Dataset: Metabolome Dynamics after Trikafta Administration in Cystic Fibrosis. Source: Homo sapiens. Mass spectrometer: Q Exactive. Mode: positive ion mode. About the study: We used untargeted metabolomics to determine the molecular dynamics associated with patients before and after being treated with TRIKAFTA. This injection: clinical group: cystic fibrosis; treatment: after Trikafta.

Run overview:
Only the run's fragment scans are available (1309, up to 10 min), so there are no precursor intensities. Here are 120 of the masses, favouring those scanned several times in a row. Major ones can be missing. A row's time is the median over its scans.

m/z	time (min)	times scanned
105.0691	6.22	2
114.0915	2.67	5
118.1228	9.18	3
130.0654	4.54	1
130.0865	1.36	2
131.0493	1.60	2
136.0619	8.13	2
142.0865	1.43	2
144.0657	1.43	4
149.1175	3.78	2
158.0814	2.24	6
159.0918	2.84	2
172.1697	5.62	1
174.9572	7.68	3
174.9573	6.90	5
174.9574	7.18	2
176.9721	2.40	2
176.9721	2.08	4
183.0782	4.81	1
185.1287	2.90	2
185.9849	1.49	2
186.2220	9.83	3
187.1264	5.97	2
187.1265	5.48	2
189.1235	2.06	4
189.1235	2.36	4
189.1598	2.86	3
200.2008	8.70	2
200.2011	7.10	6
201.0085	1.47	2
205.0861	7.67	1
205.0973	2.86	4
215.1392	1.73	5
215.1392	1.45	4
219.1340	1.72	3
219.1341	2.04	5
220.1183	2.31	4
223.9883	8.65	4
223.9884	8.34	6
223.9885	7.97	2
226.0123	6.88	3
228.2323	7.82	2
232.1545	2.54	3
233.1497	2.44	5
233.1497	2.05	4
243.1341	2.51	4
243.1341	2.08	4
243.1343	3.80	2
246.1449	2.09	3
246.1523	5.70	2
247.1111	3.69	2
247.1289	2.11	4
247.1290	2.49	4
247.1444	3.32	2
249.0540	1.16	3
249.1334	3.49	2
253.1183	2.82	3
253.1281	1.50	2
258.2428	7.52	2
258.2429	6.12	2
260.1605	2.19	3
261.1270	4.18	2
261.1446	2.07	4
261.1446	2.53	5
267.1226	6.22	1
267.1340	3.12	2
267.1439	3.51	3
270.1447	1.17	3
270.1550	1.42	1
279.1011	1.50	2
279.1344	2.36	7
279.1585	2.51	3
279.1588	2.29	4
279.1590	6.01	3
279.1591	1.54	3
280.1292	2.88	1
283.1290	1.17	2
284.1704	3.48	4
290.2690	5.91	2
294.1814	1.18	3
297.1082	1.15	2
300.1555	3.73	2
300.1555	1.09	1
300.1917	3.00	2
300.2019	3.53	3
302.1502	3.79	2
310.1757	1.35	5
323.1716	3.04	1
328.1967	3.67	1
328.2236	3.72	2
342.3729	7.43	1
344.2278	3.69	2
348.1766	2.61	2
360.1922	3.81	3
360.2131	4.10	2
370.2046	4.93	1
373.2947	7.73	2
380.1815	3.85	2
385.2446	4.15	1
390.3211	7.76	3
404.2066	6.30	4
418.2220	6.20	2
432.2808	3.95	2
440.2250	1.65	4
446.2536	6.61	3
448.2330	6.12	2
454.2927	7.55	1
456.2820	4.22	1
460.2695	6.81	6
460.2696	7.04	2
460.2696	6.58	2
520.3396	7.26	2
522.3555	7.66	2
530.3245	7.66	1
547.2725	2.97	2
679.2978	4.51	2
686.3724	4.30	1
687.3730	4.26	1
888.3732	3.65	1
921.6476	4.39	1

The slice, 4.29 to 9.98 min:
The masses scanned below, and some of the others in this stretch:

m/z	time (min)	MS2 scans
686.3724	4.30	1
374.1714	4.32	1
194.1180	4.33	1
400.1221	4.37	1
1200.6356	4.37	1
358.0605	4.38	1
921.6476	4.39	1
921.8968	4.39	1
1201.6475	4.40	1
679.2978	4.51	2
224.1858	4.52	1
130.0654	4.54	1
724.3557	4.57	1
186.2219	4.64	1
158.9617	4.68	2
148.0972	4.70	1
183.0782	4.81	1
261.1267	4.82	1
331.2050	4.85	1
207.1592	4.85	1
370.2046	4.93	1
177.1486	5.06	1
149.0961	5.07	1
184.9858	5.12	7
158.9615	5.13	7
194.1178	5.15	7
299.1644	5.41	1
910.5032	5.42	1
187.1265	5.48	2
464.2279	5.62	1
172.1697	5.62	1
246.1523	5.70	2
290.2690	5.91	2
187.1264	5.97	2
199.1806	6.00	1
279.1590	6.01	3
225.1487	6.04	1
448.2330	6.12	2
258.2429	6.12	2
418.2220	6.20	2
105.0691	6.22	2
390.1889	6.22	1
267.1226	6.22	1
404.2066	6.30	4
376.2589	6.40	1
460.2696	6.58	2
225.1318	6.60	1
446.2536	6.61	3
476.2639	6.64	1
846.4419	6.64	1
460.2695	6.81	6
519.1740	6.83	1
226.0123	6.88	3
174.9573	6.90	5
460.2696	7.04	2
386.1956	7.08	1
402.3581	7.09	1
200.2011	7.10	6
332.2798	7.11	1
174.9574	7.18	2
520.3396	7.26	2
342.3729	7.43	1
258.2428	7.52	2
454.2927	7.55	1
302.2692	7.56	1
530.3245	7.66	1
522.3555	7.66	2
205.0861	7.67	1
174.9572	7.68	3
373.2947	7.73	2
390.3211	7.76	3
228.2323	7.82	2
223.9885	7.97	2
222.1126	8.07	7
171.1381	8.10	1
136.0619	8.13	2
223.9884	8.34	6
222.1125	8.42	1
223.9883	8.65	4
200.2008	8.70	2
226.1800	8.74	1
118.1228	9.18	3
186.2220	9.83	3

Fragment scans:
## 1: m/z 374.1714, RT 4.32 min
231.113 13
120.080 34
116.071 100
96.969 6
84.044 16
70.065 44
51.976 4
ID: Tentatively O=C1CCC(C(=O)NC(Cc2ccccc2)C(=O)N2CCCC2C(=O)O)N1 or a related isomer (C19H23N3O5, [M+H]+).
Peak assignments:
- 70.065 = C4H8N+
- 84.044 = C4H6NO+
- 116.071 = C5H10NO2+
- 120.080 = C8H10N+
- 231.113 = C13H15N2O2+

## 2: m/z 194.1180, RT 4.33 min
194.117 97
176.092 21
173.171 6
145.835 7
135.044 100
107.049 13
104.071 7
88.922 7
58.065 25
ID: [M]+ of C11H16NO2; best candidate, uncertain: (4-carboxyphenyl)methyl-trimethylazanium, C[N+](C)(C)Cc1ccc(C(=O)O)cc1.
Peak assignments:
- 58.065 = C3H8N+
- 104.071 = C4H10NO2+ (C7H6 lost)
- 107.049 = C7H7O+ (C4H9NO lost)
- 135.044 = C8H7O2+ (C3H9N lost)
- 194.117 = precursor
Candidates for C11H16NO2 [M]+, with the chance of each:
- (4-carboxyphenyl)methyl-trimethylazanium, C[N+](C)(C)Cc1ccc(C(=O)O)cc1 (0.55)
- (3-carboxyphenyl)methyl-trimethylazanium, C[N+](C)(C)Cc1cccc(C(=O)O)c1 (0.06)
- other (0.39)

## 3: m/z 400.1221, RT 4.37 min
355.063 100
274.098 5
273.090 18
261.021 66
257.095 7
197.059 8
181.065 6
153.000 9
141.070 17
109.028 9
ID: Tentative composition C21H22NO5S+.
Peak assignments:
- 109.028 = C6H5O2+
- 141.070 = C11H9+
- 153.000 = C7H5O2S+
- 181.065 = C13H9O+
- 197.059 = C13H9O2+
- 257.095 = C19H13O+
- 261.021 = C13H9O4S+
- 355.063 = C19H15O5S+ (C2H7N lost)

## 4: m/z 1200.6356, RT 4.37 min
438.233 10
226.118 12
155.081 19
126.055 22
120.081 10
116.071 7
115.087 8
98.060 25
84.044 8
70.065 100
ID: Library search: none. No formula scored well. Fragments with one fitting formula: 155.081 C7H11N2O2+, 126.055 C6H8NO2+, 120.081 C8H10N+, 116.071 C5H10NO2+, 115.087 C5H11N2O+, 98.060 C5H8NO+, 84.044 C4H6NO+, 70.065 C4H8N+.

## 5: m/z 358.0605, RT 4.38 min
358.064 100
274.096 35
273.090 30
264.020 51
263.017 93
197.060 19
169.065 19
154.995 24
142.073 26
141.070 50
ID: Likely metal adduct ion.

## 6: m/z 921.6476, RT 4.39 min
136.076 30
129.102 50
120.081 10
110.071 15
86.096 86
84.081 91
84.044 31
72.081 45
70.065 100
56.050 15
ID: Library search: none. No formula scored well. Fragments with one fitting formula: 136.076 C8H10NO+, 129.102 C6H13N2O+, 120.081 C8H10N+, 110.071 C5H8N3+, 86.096 C5H12N+, 84.081 C5H10N+, 84.044 C4H6NO+, 72.081 C4H10N+, 70.065 C4H8N+, 56.050 C3H6N+.

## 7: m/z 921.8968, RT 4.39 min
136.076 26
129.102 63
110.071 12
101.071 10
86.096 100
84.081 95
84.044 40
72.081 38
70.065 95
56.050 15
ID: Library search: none. No formula scored well. Fragments with one fitting formula: 136.076 C8H10NO+, 129.102 C6H13N2O+, 110.071 C5H8N3+, 101.071 C4H9N2O+, 86.096 C5H12N+, 84.081 C5H10N+, 84.044 C4H6NO+, 72.081 C4H10N+, 70.065 C4H8N+, 56.050 C3H6N+.

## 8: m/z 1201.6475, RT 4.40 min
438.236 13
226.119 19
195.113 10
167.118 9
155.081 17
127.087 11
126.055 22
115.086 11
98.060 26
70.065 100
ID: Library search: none. No formula scored well. Fragments with one fitting formula: 167.118 C9H15N2O+, 155.081 C7H11N2O2+, 127.087 C6H11N2O+, 126.055 C6H8NO2+, 115.086 C5H11N2O+, 98.060 C5H8NO+, 70.065 C4H8N+.

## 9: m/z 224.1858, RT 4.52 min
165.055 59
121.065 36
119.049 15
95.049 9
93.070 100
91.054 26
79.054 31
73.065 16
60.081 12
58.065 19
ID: Tentative composition C10H26NO4+.
Peak assignments:
- 73.065 = C4H9O+
- 79.054 = C6H7+
- 91.054 = C7H7+
- 93.070 = C7H9+
- 95.049 = C6H7O+
Candidates for C10H22O4 [M+NH4]+, with the chance of each:
- COCC(C)OCC(C)OCC(C)O (0.19)
- other (0.81)

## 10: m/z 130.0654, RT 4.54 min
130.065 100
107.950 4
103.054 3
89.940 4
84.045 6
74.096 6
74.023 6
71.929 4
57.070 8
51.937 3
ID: The ion is C9H8N+. Possibly formed in the source.

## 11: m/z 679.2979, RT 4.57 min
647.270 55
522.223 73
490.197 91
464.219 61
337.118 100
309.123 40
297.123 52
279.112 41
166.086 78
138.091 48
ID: [M+H]+ of C35H42N4O10; best candidate, uncertain: Hv-NCC-1, COC(=O)C1C(=O)c2c([nH]c(Cc3[nH]c(C=O)c(C)c3CCO)c2C)C1c1[nH]c(CC2NC(=O)C(C(O)CO)=C2C)c(C)c1CCC(=O)O. Likely class: Tetrapyrroles and derivatives.
Peak assignments:
- 138.091 = C8H12NO+
- 166.086 = C9H12NO2+
- 279.112 = C17H15N2O2+
- 297.123 = C17H17N2O3+
- 309.123 = C18H17N2O3+
- 337.118 = C19H17N2O4+
- 490.197 = C27H28N3O6+
- 522.223 = C28H32N3O7+
- 647.270 = C34H39N4O9+ (CH4O lost)
Candidates for C35H42N4O10 [M+H]+, with the chance of each:
- Hv-NCC-1, COC(=O)C1C(=O)c2c([nH]c(Cc3[nH]c(C=O)c(C)c3CCO)c2C)C1c1[nH]c(CC2NC(=O)C(C(O)CO)=C2C)c(C)c1CCC(=O)O (0.57)
- other (0.43)

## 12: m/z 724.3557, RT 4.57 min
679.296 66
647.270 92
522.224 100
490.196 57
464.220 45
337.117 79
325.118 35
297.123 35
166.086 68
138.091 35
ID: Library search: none. No formula scored well. Neutral losses: C2H7N to 679.296. Fragments with one fitting formula: 166.086 C9H12NO2+, 138.091 C8H12NO+.

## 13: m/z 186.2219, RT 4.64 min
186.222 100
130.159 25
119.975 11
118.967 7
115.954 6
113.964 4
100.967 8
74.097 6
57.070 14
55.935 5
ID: The ion is C12H28N+.

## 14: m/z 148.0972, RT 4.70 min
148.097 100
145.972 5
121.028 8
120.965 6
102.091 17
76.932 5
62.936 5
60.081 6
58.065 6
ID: The ion is C6H14NO3+.

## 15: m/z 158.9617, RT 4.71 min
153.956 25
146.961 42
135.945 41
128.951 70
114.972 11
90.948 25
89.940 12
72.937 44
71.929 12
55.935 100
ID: Likely salt cluster ion.

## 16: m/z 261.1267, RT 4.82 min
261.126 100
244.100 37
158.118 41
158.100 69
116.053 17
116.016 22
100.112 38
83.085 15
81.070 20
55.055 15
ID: Tentatively 2-[(2-pentyl-1,3-thiazolidine-4-carbonyl)amino]acetic acid, CCCCCC1NC(C(=O)NCC(=O)O)CS1 or a related isomer (C11H20N2O3S, [M+H]+). Likely class: Carboxylic acids and derivatives.
Peak assignments:
- 55.055 = C4H7+
- 81.070 = C6H9+
- 83.085 = C6H11+
- 100.112 = C6H14N+
- 116.016 = C4H6NOS+
- 116.053 = C5H10NS+
- 158.100 = C8H16NS+
- 158.118 = C8H16NO2+
- 244.100 = C11H18NO3S+ (NH3 lost)
- 261.126 = precursor

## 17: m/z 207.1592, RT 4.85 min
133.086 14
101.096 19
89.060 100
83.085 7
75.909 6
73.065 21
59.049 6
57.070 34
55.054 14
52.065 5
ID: Likely Triethylene glycol monobutyl ether, CCCCOCCOCCOCCO (C10H22O4, [M+H]+). Likely class: Organooxygen compounds.
Peak assignments:
- 55.054 = C4H7+
- 57.070 = C4H9+
- 59.049 = C3H7O+
- 73.065 = C4H9O+
- 83.085 = C6H11+
- 89.060 = C4H9O2+
- 101.096 = C6H13O+
- 133.086 = C6H13O3+ (C4H10O lost)
Candidates for C10H22O4 [M+H]+, with the chance of each:
- Triethylene glycol monobutyl ether, CCCCOCCOCCOCCO (0.89)
- other (0.11)

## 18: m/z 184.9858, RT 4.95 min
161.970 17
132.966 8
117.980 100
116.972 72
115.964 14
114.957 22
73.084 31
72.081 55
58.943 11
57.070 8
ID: Likely inorganic or metal-containing ion.

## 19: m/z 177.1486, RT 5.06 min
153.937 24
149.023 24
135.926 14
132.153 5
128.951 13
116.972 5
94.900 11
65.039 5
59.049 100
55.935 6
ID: Tentative composition C9H21O3+.
Peak assignments:
- 59.049 = C3H7O+
- 65.039 = C5H5+

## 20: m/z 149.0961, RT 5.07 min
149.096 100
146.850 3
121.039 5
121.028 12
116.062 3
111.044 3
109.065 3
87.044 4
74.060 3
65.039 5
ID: Tentative composition C10H13O+. A better scan would help confirm this.

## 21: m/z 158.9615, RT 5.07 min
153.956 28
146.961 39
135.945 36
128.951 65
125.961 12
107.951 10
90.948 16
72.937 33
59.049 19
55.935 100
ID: Likely salt cluster ion.

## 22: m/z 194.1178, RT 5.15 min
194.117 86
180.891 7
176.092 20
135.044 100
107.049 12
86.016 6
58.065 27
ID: [M]+ of C11H16NO2; best candidate, uncertain: (4-carboxyphenyl)methyl-trimethylazanium, C[N+](C)(C)Cc1ccc(C(=O)O)cc1.
Peak assignments:
- 58.065 = C3H8N+
- 107.049 = C7H7O+ (C4H9NO lost)
- 135.044 = C8H7O2+ (C3H9N lost)
- 194.117 = precursor
Candidates for C11H16NO2 [M]+, with the chance of each:
- (4-carboxyphenyl)methyl-trimethylazanium, C[N+](C)(C)Cc1ccc(C(=O)O)cc1 (0.56)
- (3-carboxyphenyl)methyl-trimethylazanium, C[N+](C)(C)Cc1cccc(C(=O)O)c1 (0.06)
- other (0.38)

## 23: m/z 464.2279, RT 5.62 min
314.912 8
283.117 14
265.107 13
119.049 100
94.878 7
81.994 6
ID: Tentative composition C24H34NO8+.
Peak assignments:
- 119.049 = C8H7O+
- 265.107 = C14H17O5+
- 283.117 = C14H19O6+

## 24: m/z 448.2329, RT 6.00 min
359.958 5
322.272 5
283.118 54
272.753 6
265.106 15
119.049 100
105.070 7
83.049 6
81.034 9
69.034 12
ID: Tentative composition C24H34NO7+.
Peak assignments:
- 69.034 = C4H5O+
- 81.034 = C5H5O+
- 83.049 = C5H7O+
- 105.070 = C8H9+
- 119.049 = C8H7O+
- 265.106 = C14H17O5+
- 283.118 = C14H19O6+

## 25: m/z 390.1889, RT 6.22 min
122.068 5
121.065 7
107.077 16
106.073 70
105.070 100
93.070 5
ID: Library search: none. No formula scored well. Fragments with one fitting formula: 121.065 C8H9O+, 105.070 C8H9+, 93.070 C7H9+.

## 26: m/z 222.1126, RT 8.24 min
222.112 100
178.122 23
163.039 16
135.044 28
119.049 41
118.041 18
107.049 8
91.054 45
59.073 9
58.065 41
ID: The ion is C12H16NO3+.
Peak assignments:
- 58.065 = C3H8N+
- 91.054 = C7H7+
- 107.049 = C7H7O+
- 118.041 = C8H6O+•
- 119.049 = C8H7O+
- 135.044 = C8H7O2+ (C4H9NO lost)
- 163.039 = C9H7O3+ (C3H9N lost)
- 178.122 = C11H16NO+ (CO2 lost)
- 222.112 = precursor

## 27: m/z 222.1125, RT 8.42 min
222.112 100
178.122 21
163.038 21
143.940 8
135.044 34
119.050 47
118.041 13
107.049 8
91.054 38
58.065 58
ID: The ion is C12H16NO3+.
Peak assignments:
- 58.065 = C3H8N+
- 91.054 = C7H7+
- 107.049 = C7H7O+
- 118.041 = C8H6O+•
- 119.050 = C8H7O+
- 135.044 = C8H7O2+ (C4H9NO lost)
- 163.038 = C9H7O3+ (C3H9N lost)
- 178.122 = C11H16NO+ (CO2 lost)
- 222.112 = precursor

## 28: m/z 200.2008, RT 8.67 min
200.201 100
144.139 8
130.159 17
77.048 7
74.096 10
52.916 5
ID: Ion C12H26NO+, likely [M+H]+ of C12H25NO; structure open.
Peak assignments:
- 74.096 = C4H12N+
- 130.159 = C8H20N+ (C4H6O lost)
- 144.139 = C8H18NO+ (C4H8 lost)
- 200.201 = precursor
Candidates for C12H25NO [M+H]+, with the chance of each:
- N,N-bis(2-methylpropyl)butanamide, CCCC(=O)N(CC(C)C)CC(C)C (0.11)
- N,N-dibutylbutanamide, CCCCN(CCCC)C(=O)CCC (0.08)
- other (0.81)

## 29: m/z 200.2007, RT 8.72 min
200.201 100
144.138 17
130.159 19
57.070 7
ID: Ion C12H26NO+, likely [M+H]+ of C12H25NO; structure open.
Peak assignments:
- 57.070 = C4H9+
- 130.159 = C8H20N+ (C4H6O lost)
- 144.138 = C8H18NO+ (C4H8 lost)
- 200.201 = precursor
Candidates for C12H25NO [M+H]+, with the chance of each:
- N,N-dibutylbutanamide, CCCCN(CCCC)C(=O)CCC (0.11)
- N,N-dibutyl-2-methylpropanamide, CCCCN(CCCC)C(=O)C(C)C (0.04)
- other (0.85)

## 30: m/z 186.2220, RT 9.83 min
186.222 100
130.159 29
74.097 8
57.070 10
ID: The ion is C12H28N+. Likely class: Organonitrogen compounds.
Peak assignments:
- 57.070 = C4H9+
- 74.097 = C4H12N+
- 130.159 = C8H20N+ (C4H8 lost)
- 186.222 = precursor

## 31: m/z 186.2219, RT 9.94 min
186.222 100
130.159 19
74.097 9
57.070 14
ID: The ion is C12H28N+. Likely class: Organonitrogen compounds.
Peak assignments:
- 57.070 = C4H9+
- 74.097 = C4H12N+
- 130.159 = C8H20N+ (C4H8 lost)
- 186.222 = precursor

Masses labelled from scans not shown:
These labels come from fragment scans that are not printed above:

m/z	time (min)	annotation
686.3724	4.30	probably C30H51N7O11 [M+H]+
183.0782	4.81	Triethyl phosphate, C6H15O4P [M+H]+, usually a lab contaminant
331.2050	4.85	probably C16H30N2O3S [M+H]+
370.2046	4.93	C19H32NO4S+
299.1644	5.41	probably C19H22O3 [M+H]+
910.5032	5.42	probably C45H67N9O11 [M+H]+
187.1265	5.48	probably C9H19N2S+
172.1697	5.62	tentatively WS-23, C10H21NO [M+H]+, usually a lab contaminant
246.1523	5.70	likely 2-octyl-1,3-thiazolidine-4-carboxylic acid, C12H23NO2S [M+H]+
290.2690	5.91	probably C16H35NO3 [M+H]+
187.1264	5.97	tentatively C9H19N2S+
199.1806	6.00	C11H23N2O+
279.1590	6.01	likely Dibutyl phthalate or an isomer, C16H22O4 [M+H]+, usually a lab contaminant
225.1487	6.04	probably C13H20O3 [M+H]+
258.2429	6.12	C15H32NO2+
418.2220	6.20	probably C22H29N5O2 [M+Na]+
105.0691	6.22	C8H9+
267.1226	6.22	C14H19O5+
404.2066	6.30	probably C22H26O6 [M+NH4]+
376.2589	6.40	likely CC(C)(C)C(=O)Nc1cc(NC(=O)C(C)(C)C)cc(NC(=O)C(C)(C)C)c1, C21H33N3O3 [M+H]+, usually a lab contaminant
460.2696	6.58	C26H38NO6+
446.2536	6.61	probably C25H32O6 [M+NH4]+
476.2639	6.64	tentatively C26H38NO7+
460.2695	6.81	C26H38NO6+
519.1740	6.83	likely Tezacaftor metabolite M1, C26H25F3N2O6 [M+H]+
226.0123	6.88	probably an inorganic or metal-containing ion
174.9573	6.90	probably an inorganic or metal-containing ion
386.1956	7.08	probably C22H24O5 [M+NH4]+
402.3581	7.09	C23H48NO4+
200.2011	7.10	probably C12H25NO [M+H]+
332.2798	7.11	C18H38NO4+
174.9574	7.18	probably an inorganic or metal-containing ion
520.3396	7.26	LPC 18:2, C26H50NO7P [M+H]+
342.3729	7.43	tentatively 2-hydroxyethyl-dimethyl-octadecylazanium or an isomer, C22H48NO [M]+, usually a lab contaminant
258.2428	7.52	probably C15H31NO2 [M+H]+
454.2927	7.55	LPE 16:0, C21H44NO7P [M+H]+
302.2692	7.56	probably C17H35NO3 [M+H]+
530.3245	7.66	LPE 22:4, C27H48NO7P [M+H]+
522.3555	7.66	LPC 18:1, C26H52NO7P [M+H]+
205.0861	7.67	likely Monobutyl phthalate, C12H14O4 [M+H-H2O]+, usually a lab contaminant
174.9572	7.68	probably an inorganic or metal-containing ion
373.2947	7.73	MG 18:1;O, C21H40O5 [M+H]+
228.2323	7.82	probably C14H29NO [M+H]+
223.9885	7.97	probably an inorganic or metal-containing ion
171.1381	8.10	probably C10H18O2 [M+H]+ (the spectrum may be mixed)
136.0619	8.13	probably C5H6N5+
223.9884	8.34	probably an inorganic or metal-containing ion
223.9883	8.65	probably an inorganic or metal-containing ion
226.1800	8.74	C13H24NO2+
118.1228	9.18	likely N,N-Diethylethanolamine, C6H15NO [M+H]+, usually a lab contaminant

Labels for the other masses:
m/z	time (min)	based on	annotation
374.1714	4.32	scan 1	tentatively O=C1CCC(C(=O)NC(Cc2ccccc2)C(=O)N2CCCC2C(=O)O)N1 or an isomer, C19H23N3O5 [M+H]+
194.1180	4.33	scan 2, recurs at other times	tentatively (4-carboxyphenyl)methyl-trimethylazanium, C11H16NO2 [M]+, usually a lab contaminant (perhaps background, or a peak's tail)
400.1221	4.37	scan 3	tentatively C21H22NO5S+
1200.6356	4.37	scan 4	unlabelled
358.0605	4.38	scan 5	probably a metal adduct ion
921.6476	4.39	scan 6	unlabelled
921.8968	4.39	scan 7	unlabelled
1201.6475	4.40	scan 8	unlabelled
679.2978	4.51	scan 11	tentatively Hv-NCC-1, C35H42N4O10 [M+H]+
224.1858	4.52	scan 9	tentatively C10H26NO4+
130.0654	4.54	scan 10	probably C9H8N+
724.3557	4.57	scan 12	unlabelled
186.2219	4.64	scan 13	probably C12H28N+
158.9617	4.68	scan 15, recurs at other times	probably a salt cluster ion (perhaps background, or a peak's tail)
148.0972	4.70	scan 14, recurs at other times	probably C6H14NO3+ (perhaps background, or a peak's tail)
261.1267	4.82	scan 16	tentatively 2-[(2-pentyl-1,3-thiazolidine-4-carbonyl)amino]acetic acid or an isomer, C11H20N2O3S [M+H]+
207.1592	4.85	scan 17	likely Triethylene glycol monobutyl ether, C10H22O4 [M+H]+, usually a lab contaminant
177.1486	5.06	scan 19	tentatively C9H21O3+
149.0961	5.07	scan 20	tentatively C10H13O+
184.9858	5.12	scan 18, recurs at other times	probably an inorganic or metal-containing ion (perhaps background, or a peak's tail)
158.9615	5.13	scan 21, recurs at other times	probably a salt cluster ion (perhaps background, or a peak's tail)
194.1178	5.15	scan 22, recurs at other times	tentatively (4-carboxyphenyl)methyl-trimethylazanium, C11H16NO2 [M]+, usually a lab contaminant (perhaps background, or a peak's tail)
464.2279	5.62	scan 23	tentatively C24H34NO8+
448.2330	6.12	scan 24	tentatively C24H34NO7+
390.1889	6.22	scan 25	unlabelled
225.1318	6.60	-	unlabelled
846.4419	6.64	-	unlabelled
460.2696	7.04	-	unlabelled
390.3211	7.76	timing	probably [M+NH4]+ of the molecule that gives 373.2947 (MG 18:1;O)
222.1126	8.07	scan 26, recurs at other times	C12H16NO3+ (perhaps background, or a peak's tail)
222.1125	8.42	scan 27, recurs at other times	C12H16NO3+ (perhaps background, or a peak's tail)
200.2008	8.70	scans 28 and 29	probably C12H25NO [M+H]+
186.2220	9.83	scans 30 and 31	C12H28N+

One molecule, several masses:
- At 7.73 min, 2 masses probably come from one molecule, MG 18:1;O (C21H40O5): 373.2947 [M+H]+ and 390.3211 [M+NH4]+.